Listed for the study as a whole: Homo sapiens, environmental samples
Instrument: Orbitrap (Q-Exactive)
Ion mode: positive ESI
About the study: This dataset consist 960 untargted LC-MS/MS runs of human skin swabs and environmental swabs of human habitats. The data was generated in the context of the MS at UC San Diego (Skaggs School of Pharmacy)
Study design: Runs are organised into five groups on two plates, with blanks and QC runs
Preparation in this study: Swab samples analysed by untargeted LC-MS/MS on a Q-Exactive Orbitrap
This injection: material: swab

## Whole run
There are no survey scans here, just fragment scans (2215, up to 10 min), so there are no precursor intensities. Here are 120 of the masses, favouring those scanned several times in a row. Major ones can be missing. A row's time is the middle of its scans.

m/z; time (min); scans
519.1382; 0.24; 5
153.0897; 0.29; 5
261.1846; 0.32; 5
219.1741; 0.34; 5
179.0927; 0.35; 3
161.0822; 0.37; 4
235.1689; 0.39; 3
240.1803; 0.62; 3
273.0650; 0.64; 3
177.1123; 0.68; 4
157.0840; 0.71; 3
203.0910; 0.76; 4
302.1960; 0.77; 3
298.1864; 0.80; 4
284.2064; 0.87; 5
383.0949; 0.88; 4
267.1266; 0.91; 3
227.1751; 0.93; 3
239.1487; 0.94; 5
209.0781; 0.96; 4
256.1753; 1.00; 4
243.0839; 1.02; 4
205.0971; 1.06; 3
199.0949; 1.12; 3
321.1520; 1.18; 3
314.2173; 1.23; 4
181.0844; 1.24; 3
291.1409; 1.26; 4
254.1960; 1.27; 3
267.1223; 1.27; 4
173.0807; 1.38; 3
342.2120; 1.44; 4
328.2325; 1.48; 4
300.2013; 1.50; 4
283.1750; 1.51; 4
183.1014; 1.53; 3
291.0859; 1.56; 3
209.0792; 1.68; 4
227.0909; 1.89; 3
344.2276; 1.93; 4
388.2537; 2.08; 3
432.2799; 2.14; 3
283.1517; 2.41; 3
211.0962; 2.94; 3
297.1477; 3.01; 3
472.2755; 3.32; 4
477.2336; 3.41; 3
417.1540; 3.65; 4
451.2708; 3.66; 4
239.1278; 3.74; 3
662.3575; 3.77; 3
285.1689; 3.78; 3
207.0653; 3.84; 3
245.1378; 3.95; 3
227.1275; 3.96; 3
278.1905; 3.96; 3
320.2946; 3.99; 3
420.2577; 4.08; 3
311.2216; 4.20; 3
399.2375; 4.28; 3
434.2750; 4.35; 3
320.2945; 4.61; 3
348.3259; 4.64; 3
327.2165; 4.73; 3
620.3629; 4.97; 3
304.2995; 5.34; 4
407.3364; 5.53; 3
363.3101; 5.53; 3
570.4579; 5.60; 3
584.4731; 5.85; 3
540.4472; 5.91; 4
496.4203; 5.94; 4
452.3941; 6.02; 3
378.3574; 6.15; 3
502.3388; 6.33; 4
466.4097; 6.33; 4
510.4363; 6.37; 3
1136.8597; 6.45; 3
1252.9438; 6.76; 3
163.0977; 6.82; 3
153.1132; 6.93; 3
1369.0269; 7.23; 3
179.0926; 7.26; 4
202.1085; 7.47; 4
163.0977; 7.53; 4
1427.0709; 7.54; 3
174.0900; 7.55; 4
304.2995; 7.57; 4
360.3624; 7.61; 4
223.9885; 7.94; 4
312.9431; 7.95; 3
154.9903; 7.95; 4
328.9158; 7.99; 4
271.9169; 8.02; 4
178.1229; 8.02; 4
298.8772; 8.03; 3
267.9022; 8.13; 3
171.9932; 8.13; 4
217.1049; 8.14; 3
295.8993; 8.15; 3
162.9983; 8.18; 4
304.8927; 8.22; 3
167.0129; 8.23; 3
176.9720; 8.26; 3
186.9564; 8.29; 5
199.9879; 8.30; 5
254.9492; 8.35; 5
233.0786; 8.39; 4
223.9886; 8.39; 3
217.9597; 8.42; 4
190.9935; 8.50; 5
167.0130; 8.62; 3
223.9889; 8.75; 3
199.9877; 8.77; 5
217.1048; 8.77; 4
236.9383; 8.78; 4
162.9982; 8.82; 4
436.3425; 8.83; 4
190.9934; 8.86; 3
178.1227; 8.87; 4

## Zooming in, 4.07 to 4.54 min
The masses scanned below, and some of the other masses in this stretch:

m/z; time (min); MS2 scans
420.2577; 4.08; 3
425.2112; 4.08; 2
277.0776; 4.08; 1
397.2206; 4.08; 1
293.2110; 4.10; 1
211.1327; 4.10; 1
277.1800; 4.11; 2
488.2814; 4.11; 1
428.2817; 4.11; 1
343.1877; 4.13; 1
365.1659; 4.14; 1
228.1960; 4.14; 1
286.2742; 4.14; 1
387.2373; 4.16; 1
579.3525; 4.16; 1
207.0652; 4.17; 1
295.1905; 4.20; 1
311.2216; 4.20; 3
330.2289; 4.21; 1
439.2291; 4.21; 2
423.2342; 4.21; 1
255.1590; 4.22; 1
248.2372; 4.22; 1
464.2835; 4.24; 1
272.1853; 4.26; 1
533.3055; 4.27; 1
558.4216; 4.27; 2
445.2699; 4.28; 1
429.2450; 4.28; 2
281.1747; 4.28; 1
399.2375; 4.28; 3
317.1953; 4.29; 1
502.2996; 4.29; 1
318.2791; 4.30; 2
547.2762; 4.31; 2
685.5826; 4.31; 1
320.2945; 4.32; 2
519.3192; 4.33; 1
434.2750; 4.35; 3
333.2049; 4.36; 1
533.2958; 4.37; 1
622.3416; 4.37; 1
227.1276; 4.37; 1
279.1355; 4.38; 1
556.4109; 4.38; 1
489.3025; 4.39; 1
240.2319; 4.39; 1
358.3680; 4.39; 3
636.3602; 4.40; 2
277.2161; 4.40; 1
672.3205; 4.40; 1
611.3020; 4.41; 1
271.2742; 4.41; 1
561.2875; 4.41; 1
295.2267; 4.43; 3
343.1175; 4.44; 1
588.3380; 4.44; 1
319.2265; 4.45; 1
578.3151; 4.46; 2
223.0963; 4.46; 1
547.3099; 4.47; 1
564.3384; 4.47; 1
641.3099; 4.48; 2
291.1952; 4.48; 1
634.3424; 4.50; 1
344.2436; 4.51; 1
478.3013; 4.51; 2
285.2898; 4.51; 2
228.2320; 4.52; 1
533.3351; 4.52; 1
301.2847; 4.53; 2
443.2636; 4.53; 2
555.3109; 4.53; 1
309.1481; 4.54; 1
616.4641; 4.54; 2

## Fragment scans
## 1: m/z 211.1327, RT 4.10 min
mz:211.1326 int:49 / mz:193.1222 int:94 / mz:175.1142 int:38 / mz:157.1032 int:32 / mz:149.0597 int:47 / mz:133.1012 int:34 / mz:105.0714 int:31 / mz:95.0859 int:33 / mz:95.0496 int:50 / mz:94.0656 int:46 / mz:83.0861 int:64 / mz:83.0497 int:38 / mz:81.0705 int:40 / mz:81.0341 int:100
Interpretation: The ion is C12H19O3+.
Peak assignments:
- 81.0341 C5H5O+
- 81.0705 C6H9+
- 83.0497 C5H7O+
- 83.0861 C6H11+
- 95.0496 C6H7O+
- 95.0859 C7H11+
- 149.0597 C9H9O2+
- 193.1222 C12H17O2+
- 211.1326 C12H19O3+ (precursor)

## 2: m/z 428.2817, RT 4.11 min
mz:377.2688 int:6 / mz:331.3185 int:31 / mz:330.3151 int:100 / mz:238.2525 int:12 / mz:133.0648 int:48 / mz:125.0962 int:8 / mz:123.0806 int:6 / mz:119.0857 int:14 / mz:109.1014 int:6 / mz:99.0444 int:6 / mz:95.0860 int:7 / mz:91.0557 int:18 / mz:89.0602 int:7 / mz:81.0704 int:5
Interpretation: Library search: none. No confident formula. Low-mass fragments fit 125.0962 C8H13O+, 123.0806 C8H11O+, 119.0857 C9H11+, 109.1014 C8H13+, 99.0444 C5H7O2+, 95.0860 C7H11+, 89.0602 C4H9O2+, 81.0704 C6H9+.

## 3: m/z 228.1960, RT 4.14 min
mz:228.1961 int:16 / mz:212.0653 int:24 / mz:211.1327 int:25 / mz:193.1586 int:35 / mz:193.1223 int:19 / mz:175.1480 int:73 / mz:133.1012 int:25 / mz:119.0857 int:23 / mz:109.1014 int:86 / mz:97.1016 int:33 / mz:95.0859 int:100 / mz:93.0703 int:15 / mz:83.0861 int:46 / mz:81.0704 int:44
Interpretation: The ion is C13H26NO2+. Likely class: Fatty Acyls.
Peak assignments:
- 81.0704 C6H9+
- 83.0861 C6H11+
- 93.0703 C7H9+
- 95.0859 C7H11+
- 97.1016 C7H13+
- 109.1014 C8H13+
- 119.0857 C9H11+
- 175.1480 C13H19+
- 193.1586 C13H21O+
- 228.1961 C13H26NO2+ (precursor)

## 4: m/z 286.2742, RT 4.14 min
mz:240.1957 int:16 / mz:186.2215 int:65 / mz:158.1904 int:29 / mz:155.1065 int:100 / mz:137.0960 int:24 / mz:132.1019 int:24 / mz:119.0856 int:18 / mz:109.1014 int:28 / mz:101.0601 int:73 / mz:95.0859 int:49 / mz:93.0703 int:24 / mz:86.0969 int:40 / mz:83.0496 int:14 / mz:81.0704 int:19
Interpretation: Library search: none. Ranked ion formulas (unconfirmed): C17H36NO2+ 0.81. If right, neutral C17H35NO2, [M+H]+. Assuming C17H36NO2+: assigned ions: 186.2215 C12H28N+, 158.1904 C10H24N+, 155.1065 C9H15O2+, 137.0960 C9H13O+, 132.1019 C6H14NO2+, 119.0856 C9H11+, 109.1014 C8H13+, 101.0601 C5H9O2+, 95.0859 C7H11+, 93.0703 C7H9+, 86.0969 C5H12N+, 83.0496 C5H7O+, 81.0704 C6H9+.

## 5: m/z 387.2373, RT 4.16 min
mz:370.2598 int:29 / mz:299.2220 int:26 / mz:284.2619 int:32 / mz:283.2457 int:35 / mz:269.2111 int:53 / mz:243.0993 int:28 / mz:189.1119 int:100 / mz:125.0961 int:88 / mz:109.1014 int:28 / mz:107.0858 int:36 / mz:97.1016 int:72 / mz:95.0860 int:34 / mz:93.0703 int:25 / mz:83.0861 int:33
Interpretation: The ion is C20H35O7+.
Peak assignments:
- 83.0861 C6H11+
- 93.0703 C7H9+
- 95.0860 C7H11+
- 97.1016 C7H13+
- 107.0858 C8H11+
- 109.1014 C8H13+
- 125.0961 C8H13O+
- 189.1119 C9H17O4+
- 269.2111 C16H29O3+
- 299.2220 C17H31O4+

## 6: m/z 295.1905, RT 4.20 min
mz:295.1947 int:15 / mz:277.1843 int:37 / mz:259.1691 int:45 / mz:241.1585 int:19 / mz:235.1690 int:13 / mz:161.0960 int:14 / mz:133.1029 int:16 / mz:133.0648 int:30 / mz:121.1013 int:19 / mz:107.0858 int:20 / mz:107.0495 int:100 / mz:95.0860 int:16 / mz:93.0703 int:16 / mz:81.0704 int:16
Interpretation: The ion is C17H27O4+.
Peak assignments:
- 81.0704 C6H9+
- 93.0703 C7H9+
- 95.0860 C7H11+
- 107.0495 C7H7O+
- 107.0858 C8H11+
- 121.1013 C9H13+
- 133.0648 C9H9O+
- 161.0960 C11H13O+
- 235.1690 C15H23O2+
- 241.1585 C17H21O+
- 259.1691 C17H23O2+

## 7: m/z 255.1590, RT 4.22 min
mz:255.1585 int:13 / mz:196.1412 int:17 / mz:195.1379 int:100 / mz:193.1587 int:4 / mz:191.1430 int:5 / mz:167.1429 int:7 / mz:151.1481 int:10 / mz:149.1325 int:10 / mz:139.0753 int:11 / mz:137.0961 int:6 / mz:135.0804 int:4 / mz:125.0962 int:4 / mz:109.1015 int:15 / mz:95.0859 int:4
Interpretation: The ion is C14H23O4+.
Peak assignments:
- 95.0859 C7H11+
- 109.1015 C8H13+
- 137.0961 C9H13O+
- 139.0753 C8H11O2+
- 149.1325 C11H17+
- 151.1481 C11H19+
- 167.1429 C11H19O+
- 191.1430 C13H19O+
- 195.1379 C12H19O2+
- 255.1585 C14H23O4+ (precursor)

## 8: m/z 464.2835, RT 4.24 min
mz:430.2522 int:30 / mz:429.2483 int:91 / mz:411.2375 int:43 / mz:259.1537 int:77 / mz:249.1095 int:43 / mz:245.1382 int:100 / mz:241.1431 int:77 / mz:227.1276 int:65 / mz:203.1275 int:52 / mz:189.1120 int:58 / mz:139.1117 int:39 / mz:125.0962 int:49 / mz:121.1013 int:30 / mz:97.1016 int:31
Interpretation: The ion is C22H42NO9+.
Peak assignments:
- 97.1016 C7H13+
- 121.1013 C9H13+
- 125.0962 C8H13O+
- 139.1117 C9H15O+
- 189.1120 C9H17O4+
- 203.1275 C10H19O4+
- 227.1276 C12H19O4+
- 241.1431 C13H21O4+
- 245.1382 C12H21O5+
- 259.1537 C13H23O5+
- 411.2375 C22H35O7+
- 429.2483 C22H37O8+

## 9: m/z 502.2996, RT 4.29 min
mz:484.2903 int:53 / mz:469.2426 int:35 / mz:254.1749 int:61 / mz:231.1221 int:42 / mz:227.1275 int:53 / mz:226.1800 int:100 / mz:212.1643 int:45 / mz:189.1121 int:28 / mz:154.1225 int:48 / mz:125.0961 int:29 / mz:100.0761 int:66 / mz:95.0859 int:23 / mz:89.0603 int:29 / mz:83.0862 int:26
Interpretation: Likely formula C25H43NO9 ([M+H]+, ion C25H44NO9+).
Peak assignments:
- 83.0862 C6H11+
- 89.0603 C4H9O2+
- 95.0859 C7H11+
- 100.0761 C5H10NO+
- 125.0961 C8H13O+
- 154.1225 C9H16NO+
- 189.1121 C9H17O4+
- 212.1643 C12H22NO2+
- 226.1800 C13H24NO2+
- 227.1275 C12H19O4+
- 231.1221 C11H19O5+
- 254.1749 C14H24NO3+
- 484.2903 C25H42NO8+

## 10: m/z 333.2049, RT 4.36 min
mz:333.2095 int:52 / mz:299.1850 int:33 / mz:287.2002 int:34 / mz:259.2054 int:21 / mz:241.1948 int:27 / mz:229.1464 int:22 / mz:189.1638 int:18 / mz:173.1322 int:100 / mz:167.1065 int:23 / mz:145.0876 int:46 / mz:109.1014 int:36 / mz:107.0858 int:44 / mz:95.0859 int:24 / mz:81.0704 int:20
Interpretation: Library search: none. No confident formula. Mass differences fit CH2O2 to 287.2002, C2H2O3 to 259.2054. Low-mass fragments fit 173.1322 C13H17+, 109.1014 C8H13+, 107.0858 C8H11+, 95.0859 C7H11+, 81.0704 C6H9+.

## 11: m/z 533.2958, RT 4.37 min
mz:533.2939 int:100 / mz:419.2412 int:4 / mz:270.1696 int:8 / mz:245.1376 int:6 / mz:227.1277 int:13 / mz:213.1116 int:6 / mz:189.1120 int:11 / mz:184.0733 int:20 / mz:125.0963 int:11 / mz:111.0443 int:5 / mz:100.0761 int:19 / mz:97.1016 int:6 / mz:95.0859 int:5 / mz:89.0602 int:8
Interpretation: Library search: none. No confident formula. Low-mass fragments fit 125.0963 C8H13O+, 111.0443 C6H7O2+, 100.0761 C5H10NO+, 97.1016 C7H13+, 95.0859 C7H11+, 89.0602 C4H9O2+. Possible markers: 89.0602 (polyethylene glycol unit).

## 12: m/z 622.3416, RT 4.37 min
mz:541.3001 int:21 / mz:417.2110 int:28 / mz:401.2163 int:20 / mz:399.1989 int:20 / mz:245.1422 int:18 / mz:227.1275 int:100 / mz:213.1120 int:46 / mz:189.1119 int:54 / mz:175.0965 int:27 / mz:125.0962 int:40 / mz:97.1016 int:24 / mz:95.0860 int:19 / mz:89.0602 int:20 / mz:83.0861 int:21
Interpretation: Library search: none. No confident formula. Low-mass fragments fit 125.0962 C8H13O+, 97.1016 C7H13+, 95.0860 C7H11+, 89.0602 C4H9O2+, 83.0861 C6H11+. Possible markers: 89.0602 (polyethylene glycol unit).

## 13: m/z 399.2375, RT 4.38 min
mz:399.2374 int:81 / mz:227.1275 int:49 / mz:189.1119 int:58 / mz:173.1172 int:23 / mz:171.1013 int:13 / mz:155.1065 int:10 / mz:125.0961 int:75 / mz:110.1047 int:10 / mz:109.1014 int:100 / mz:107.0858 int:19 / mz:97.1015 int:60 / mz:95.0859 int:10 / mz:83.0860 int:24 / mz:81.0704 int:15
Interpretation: Likely formula C21H34O7 ([M+H]+, ion C21H35O7+).
Peak assignments:
- 81.0704 C6H9+
- 83.0860 C6H11+
- 95.0859 C7H11+
- 97.1015 C7H13+
- 107.0858 C8H11+
- 109.1014 C8H13+
- 125.0961 C8H13O+
- 155.1065 C9H15O2+
- 171.1013 C9H15O3+
- 173.1172 C9H17O3+
- 189.1119 C9H17O4+
- 227.1275 C12H19O4+
- 399.2374 C21H35O7+ (precursor)

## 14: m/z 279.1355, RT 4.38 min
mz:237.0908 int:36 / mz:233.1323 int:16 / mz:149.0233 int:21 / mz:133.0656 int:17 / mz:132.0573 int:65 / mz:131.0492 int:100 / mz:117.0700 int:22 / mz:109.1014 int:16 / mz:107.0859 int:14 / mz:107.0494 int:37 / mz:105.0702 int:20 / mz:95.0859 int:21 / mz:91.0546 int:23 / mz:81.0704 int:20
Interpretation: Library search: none. Ranked ion formulas (unconfirmed): C12H24O5P+ 0.40. Low-mass fragments fit 117.0700 C9H9+, 109.1014 C8H13+, 107.0859 C8H11+, 107.0494 C7H7O+, 105.0702 C8H9+, 95.0859 C7H11+, 91.0546 C7H7+, 81.0704 C6H9+. Possible markers: 91.0546 (benzyl or tropylium).

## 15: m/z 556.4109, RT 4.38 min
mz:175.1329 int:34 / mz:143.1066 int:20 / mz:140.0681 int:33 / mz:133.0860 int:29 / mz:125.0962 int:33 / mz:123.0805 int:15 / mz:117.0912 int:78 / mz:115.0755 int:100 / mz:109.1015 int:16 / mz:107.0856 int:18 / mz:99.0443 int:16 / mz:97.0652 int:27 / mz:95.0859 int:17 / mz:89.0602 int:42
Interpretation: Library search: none. No confident formula. Low-mass fragments fit 125.0962 C8H13O+, 123.0805 C8H11O+, 117.0912 C6H13O2+, 115.0755 C6H11O2+, 109.1015 C8H13+, 107.0856 C8H11+, 99.0443 C5H7O2+, 97.0652 C6H9O+, 95.0859 C7H11+, 89.0602 C4H9O2+. Possible markers: 89.0602 (polyethylene glycol unit).

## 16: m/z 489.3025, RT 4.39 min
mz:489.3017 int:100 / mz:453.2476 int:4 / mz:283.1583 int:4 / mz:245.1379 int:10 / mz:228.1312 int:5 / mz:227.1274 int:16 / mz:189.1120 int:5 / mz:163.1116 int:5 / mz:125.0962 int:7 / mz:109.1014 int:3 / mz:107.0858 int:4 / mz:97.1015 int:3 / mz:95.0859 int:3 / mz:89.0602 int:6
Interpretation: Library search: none. No confident formula. Low-mass fragments fit 125.0962 C8H13O+, 109.1014 C8H13+, 107.0858 C8H11+, 97.1015 C7H13+, 95.0859 C7H11+, 89.0602 C4H9O2+. Possible markers: 89.0602 (polyethylene glycol unit).

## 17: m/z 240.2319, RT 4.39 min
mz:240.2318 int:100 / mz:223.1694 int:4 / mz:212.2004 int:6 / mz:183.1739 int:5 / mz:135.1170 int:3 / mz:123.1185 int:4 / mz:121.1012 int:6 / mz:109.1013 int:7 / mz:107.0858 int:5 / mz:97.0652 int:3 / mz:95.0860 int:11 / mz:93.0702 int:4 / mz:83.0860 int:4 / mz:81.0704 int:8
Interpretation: The ion is C15H30NO+.

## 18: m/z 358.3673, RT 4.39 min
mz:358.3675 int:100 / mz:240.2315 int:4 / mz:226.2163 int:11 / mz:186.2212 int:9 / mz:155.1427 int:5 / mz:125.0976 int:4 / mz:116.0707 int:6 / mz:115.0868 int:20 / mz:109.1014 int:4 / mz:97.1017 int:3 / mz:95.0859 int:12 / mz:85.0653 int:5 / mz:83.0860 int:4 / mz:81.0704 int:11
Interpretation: Best ion formula, uncertain: C22H48NO2+. This scan alone may not settle the call.

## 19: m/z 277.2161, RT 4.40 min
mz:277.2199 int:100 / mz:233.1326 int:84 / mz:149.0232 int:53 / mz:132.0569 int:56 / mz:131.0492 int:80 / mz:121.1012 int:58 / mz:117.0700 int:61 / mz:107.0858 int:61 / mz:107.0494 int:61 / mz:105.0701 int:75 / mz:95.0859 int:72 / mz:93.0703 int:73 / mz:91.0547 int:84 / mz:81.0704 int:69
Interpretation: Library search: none. No confident formula. Low-mass fragments fit 121.1012 C9H13+, 117.0700 C9H9+, 107.0858 C8H11+, 107.0494 C7H7O+, 105.0701 C8H9+, 95.0859 C7H11+, 93.0703 C7H9+, 91.0547 C7H7+, 81.0704 C6H9+. Possible markers: 91.0547 (benzyl or tropylium).

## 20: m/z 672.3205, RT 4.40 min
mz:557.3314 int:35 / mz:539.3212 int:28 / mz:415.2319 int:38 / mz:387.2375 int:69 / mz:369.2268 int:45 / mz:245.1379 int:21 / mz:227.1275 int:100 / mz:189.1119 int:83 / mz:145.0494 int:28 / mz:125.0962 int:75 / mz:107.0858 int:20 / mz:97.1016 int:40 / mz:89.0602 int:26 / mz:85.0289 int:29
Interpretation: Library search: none. No confident formula. Low-mass fragments fit 125.0962 C8H13O+, 107.0858 C8H11+, 97.1016 C7H13+, 89.0602 C4H9O2+, 85.0289 C4H5O2+. Possible markers: 89.0602 (polyethylene glycol unit).

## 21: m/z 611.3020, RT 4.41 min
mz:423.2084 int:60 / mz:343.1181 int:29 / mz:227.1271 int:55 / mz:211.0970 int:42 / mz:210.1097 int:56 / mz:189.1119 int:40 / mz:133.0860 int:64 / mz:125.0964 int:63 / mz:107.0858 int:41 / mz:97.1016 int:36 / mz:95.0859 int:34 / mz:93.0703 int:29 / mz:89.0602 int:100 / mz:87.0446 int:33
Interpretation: Best ion formula, uncertain: C29H48NaO12+.
Peak assignments:
- 87.0446 C4H7O2+
- 89.0602 C4H9O2+
- 93.0703 C7H9+
- 95.0859 C7H11+
- 97.1016 C7H13+
- 107.0858 C8H11+
- 125.0964 C8H13O+
- 189.1119 C9H17O4+
- 211.0970 C11H15O4+
- 227.1271 C12H19O4+

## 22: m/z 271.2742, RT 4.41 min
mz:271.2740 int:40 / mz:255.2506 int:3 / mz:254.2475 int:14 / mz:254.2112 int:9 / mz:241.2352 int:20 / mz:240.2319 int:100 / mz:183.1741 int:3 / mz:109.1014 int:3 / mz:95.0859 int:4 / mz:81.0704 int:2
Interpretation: [M+H]+ of C16H34N2O; a weak lead is N-[3-(methylamino)propyl]dodecanamide, CCCCCCCCCCCC(=O)NCCCNC or something close to it.
Peak assignments:
- 240.2319 C15H30NO+
- 254.2475 C16H32NO+
- 271.2740 C16H35N2O+ (precursor)

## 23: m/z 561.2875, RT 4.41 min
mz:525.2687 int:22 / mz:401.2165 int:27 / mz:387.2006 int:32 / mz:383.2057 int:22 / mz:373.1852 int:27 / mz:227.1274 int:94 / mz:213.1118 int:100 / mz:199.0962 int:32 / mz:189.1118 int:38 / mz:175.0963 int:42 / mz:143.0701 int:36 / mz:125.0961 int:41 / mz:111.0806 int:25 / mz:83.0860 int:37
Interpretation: Best ion formula, uncertain: C27H45O12+.
Peak assignments:
- 83.0860 C6H11+
- 111.0806 C7H11O+
- 125.0961 C8H13O+
- 143.0701 C7H11O3+
- 175.0963 C8H15O4+
- 189.1118 C9H17O4+
- 199.0962 C10H15O4+
- 213.1118 C11H17O4+
- 227.1274 C12H19O4+
- 373.1852 C18H29O8+
- 383.2057 C20H31O7+
- 387.2006 C19H31O8+
- 401.2165 C20H33O8+
- 525.2687 C27H41O10+

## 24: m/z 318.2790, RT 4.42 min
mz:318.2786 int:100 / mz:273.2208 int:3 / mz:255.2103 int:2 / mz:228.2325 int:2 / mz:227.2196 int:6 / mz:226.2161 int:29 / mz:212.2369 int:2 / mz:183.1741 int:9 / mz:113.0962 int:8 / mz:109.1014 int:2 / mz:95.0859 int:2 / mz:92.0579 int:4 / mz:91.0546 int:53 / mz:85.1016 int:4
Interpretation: Likely formula C21H36NO ([M]+, ion C21H36NO+).
Peak assignments:
- 85.1016 C6H13+
- 91.0546 C7H7+
- 95.0859 C7H11+
- 113.0962 C7H13O+
- 183.1741 C12H23O+
- 226.2161 C14H28NO+
- 228.2325 C14H30NO+
- 273.2208 C19H29O+
- 318.2786 C21H36NO+ (precursor)
Ranked candidates for C21H36NO [M]+:
- 0.10 CC(=O)CCCCCCCCCC[N+](C)(C)Cc1ccccc1 (in silico)
- 0.90 none of these

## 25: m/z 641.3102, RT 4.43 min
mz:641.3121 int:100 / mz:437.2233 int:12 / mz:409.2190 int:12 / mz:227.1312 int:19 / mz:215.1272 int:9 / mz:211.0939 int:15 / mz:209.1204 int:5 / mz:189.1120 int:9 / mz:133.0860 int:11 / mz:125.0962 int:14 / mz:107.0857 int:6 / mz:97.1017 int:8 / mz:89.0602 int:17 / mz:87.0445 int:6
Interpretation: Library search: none. No confident formula. Low-mass fragments fit 125.0962 C8H13O+, 107.0857 C8H11+, 97.1017 C7H13+, 89.0602 C4H9O2+, 87.0445 C4H7O2+. Possible markers: 89.0602 (polyethylene glycol unit).

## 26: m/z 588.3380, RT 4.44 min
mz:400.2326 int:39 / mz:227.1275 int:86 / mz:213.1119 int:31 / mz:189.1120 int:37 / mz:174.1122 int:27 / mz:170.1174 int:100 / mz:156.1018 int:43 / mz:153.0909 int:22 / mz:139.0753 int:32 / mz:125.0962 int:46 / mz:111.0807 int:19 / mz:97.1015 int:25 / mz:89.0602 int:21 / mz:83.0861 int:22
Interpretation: Best ion formula, uncertain: C29H50NO11+. This ion alone may not settle the call.
Peak assignments:
- 83.0861 C6H11+
- 89.0602 C4H9O2+
- 97.1015 C7H13+
- 111.0807 C7H11O+
- 125.0962 C8H13O+
- 139.0753 C8H11O2+
- 153.0909 C9H13O2+
- 156.1018 C8H14NO2+
- 170.1174 C9H16NO2+
- 174.1122 C8H16NO3+
- 189.1120 C9H17O4+
- 213.1119 C11H17O4+
- 227.1275 C12H19O4+
- 400.2326 C20H34NO7+

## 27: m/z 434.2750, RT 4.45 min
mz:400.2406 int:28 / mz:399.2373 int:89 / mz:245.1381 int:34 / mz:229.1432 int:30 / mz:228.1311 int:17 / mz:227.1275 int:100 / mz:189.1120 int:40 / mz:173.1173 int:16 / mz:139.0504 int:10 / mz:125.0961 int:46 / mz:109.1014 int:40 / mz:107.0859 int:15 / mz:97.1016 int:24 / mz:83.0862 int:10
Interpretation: Likely formula C21H36O8 ([M+NH4]+, ion C21H40NO8+).
Peak assignments:
- 83.0862 C6H11+
- 97.1016 C7H13+
- 107.0859 C8H11+
- 109.1014 C8H13+
- 125.0961 C8H13O+
- 173.1173 C9H17O3+
- 189.1120 C9H17O4+
- 227.1275 C12H19O4+
- 229.1432 C12H21O4+
- 245.1381 C12H21O5+
- 399.2373 C21H35O7+

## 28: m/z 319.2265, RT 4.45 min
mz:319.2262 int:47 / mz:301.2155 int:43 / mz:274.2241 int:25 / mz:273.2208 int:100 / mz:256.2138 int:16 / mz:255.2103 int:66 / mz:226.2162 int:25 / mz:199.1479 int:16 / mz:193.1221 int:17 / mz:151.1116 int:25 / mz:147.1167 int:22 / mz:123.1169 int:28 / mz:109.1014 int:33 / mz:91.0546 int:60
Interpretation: The ion is C20H31O3+.
Peak assignments:
- 91.0546 C7H7+
- 109.1014 C8H13+
- 123.1169 C9H15+
- 147.1167 C11H15+
- 151.1116 C10H15O+
- 193.1221 C12H17O2+
- 199.1479 C15H19+
- 255.2103 C19H27+
- 273.2208 C19H29O+
- 301.2155 C20H29O2+
- 319.2262 C20H31O3+ (precursor)

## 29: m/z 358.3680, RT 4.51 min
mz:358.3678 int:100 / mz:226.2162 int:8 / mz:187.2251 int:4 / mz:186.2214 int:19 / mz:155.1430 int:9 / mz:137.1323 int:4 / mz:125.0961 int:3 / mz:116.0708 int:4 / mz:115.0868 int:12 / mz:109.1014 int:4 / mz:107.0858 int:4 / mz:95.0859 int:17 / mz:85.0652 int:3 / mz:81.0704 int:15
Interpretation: Best ion formula, uncertain: C22H48NO2+. This scan alone may not settle the call.
Peak assignments:
- 81.0704 C6H9+
- 85.0652 C5H9O+
- 95.0859 C7H11+
- 107.0858 C8H11+
- 109.1014 C8H13+
- 125.0961 C8H13O+
- 137.1323 C10H17+
- 155.1430 C10H19O+
- 186.2214 C12H28N+
- 358.3678 C22H48NO2+ (precursor)

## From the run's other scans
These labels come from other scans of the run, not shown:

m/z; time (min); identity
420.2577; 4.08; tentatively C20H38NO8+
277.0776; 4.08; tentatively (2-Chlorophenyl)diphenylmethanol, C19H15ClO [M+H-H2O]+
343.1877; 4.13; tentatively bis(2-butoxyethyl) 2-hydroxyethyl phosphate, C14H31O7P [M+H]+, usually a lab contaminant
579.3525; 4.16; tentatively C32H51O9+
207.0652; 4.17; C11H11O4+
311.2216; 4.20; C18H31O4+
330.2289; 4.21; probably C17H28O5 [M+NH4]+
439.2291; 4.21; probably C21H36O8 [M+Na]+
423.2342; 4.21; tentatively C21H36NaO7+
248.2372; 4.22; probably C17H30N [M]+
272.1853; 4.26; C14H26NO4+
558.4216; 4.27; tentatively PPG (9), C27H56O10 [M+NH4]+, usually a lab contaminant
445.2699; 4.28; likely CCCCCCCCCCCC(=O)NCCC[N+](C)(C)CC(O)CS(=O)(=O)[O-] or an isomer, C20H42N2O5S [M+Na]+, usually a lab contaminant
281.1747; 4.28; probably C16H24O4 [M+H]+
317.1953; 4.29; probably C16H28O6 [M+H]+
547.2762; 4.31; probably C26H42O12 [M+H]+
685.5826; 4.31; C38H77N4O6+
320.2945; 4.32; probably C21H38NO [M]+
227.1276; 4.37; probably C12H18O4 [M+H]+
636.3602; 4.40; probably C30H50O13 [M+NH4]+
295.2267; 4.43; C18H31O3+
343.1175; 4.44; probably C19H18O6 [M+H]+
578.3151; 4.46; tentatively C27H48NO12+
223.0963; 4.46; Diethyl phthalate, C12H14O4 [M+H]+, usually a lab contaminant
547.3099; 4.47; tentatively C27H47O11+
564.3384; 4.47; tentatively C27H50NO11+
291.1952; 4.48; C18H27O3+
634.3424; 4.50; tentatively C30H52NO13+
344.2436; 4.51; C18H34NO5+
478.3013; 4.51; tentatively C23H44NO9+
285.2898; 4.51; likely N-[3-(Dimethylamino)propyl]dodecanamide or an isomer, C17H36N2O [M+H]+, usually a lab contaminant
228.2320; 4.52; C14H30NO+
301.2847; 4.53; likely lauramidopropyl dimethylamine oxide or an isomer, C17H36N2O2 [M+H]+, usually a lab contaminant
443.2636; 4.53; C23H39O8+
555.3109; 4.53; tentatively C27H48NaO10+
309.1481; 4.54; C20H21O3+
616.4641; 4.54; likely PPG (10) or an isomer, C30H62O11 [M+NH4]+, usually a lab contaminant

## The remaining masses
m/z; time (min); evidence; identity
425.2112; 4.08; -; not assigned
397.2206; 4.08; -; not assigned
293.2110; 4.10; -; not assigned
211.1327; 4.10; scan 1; C12H19O3+
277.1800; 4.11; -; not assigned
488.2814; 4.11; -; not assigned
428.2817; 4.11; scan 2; not assigned
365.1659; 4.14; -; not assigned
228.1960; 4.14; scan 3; C13H26NO2+
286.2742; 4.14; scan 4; not assigned
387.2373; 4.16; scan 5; C20H35O7+
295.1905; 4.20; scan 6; C17H27O4+
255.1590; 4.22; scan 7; C14H23O4+
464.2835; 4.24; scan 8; C22H42NO9+
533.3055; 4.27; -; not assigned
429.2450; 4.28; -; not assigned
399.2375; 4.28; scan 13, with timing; probably [M+H-H2O]+ of the molecule that gives 434.2750 (C21H36O8)
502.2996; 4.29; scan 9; probably C25H43NO9 [M+H]+
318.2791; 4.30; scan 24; probably C21H36NO [M]+
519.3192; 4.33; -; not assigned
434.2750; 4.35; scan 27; probably C21H36O8 [M+NH4]+
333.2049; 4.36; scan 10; not assigned
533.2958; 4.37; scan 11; not assigned
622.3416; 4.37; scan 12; not assigned
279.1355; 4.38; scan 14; not assigned
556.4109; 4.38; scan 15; not assigned
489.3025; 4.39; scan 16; not assigned
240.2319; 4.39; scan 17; probably C15H30NO+
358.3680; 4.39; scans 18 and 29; tentatively C22H48NO2+
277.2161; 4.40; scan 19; not assigned
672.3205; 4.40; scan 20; not assigned
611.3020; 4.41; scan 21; tentatively C29H48NaO12+
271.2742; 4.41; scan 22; tentatively N-[3-(methylamino)propyl]dodecanamide or an isomer, C16H34N2O [M+H]+, usually a lab contaminant
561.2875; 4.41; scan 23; tentatively C27H45O12+
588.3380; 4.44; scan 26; tentatively C29H50NO11+
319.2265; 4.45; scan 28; C20H31O3+
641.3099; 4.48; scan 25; not assigned
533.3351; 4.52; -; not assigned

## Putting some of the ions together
- At 4.35 min, 2 masses probably come from one molecule, C21H36O8: 434.2750 [M+NH4]+ and 399.2375 [M+H-H2O]+.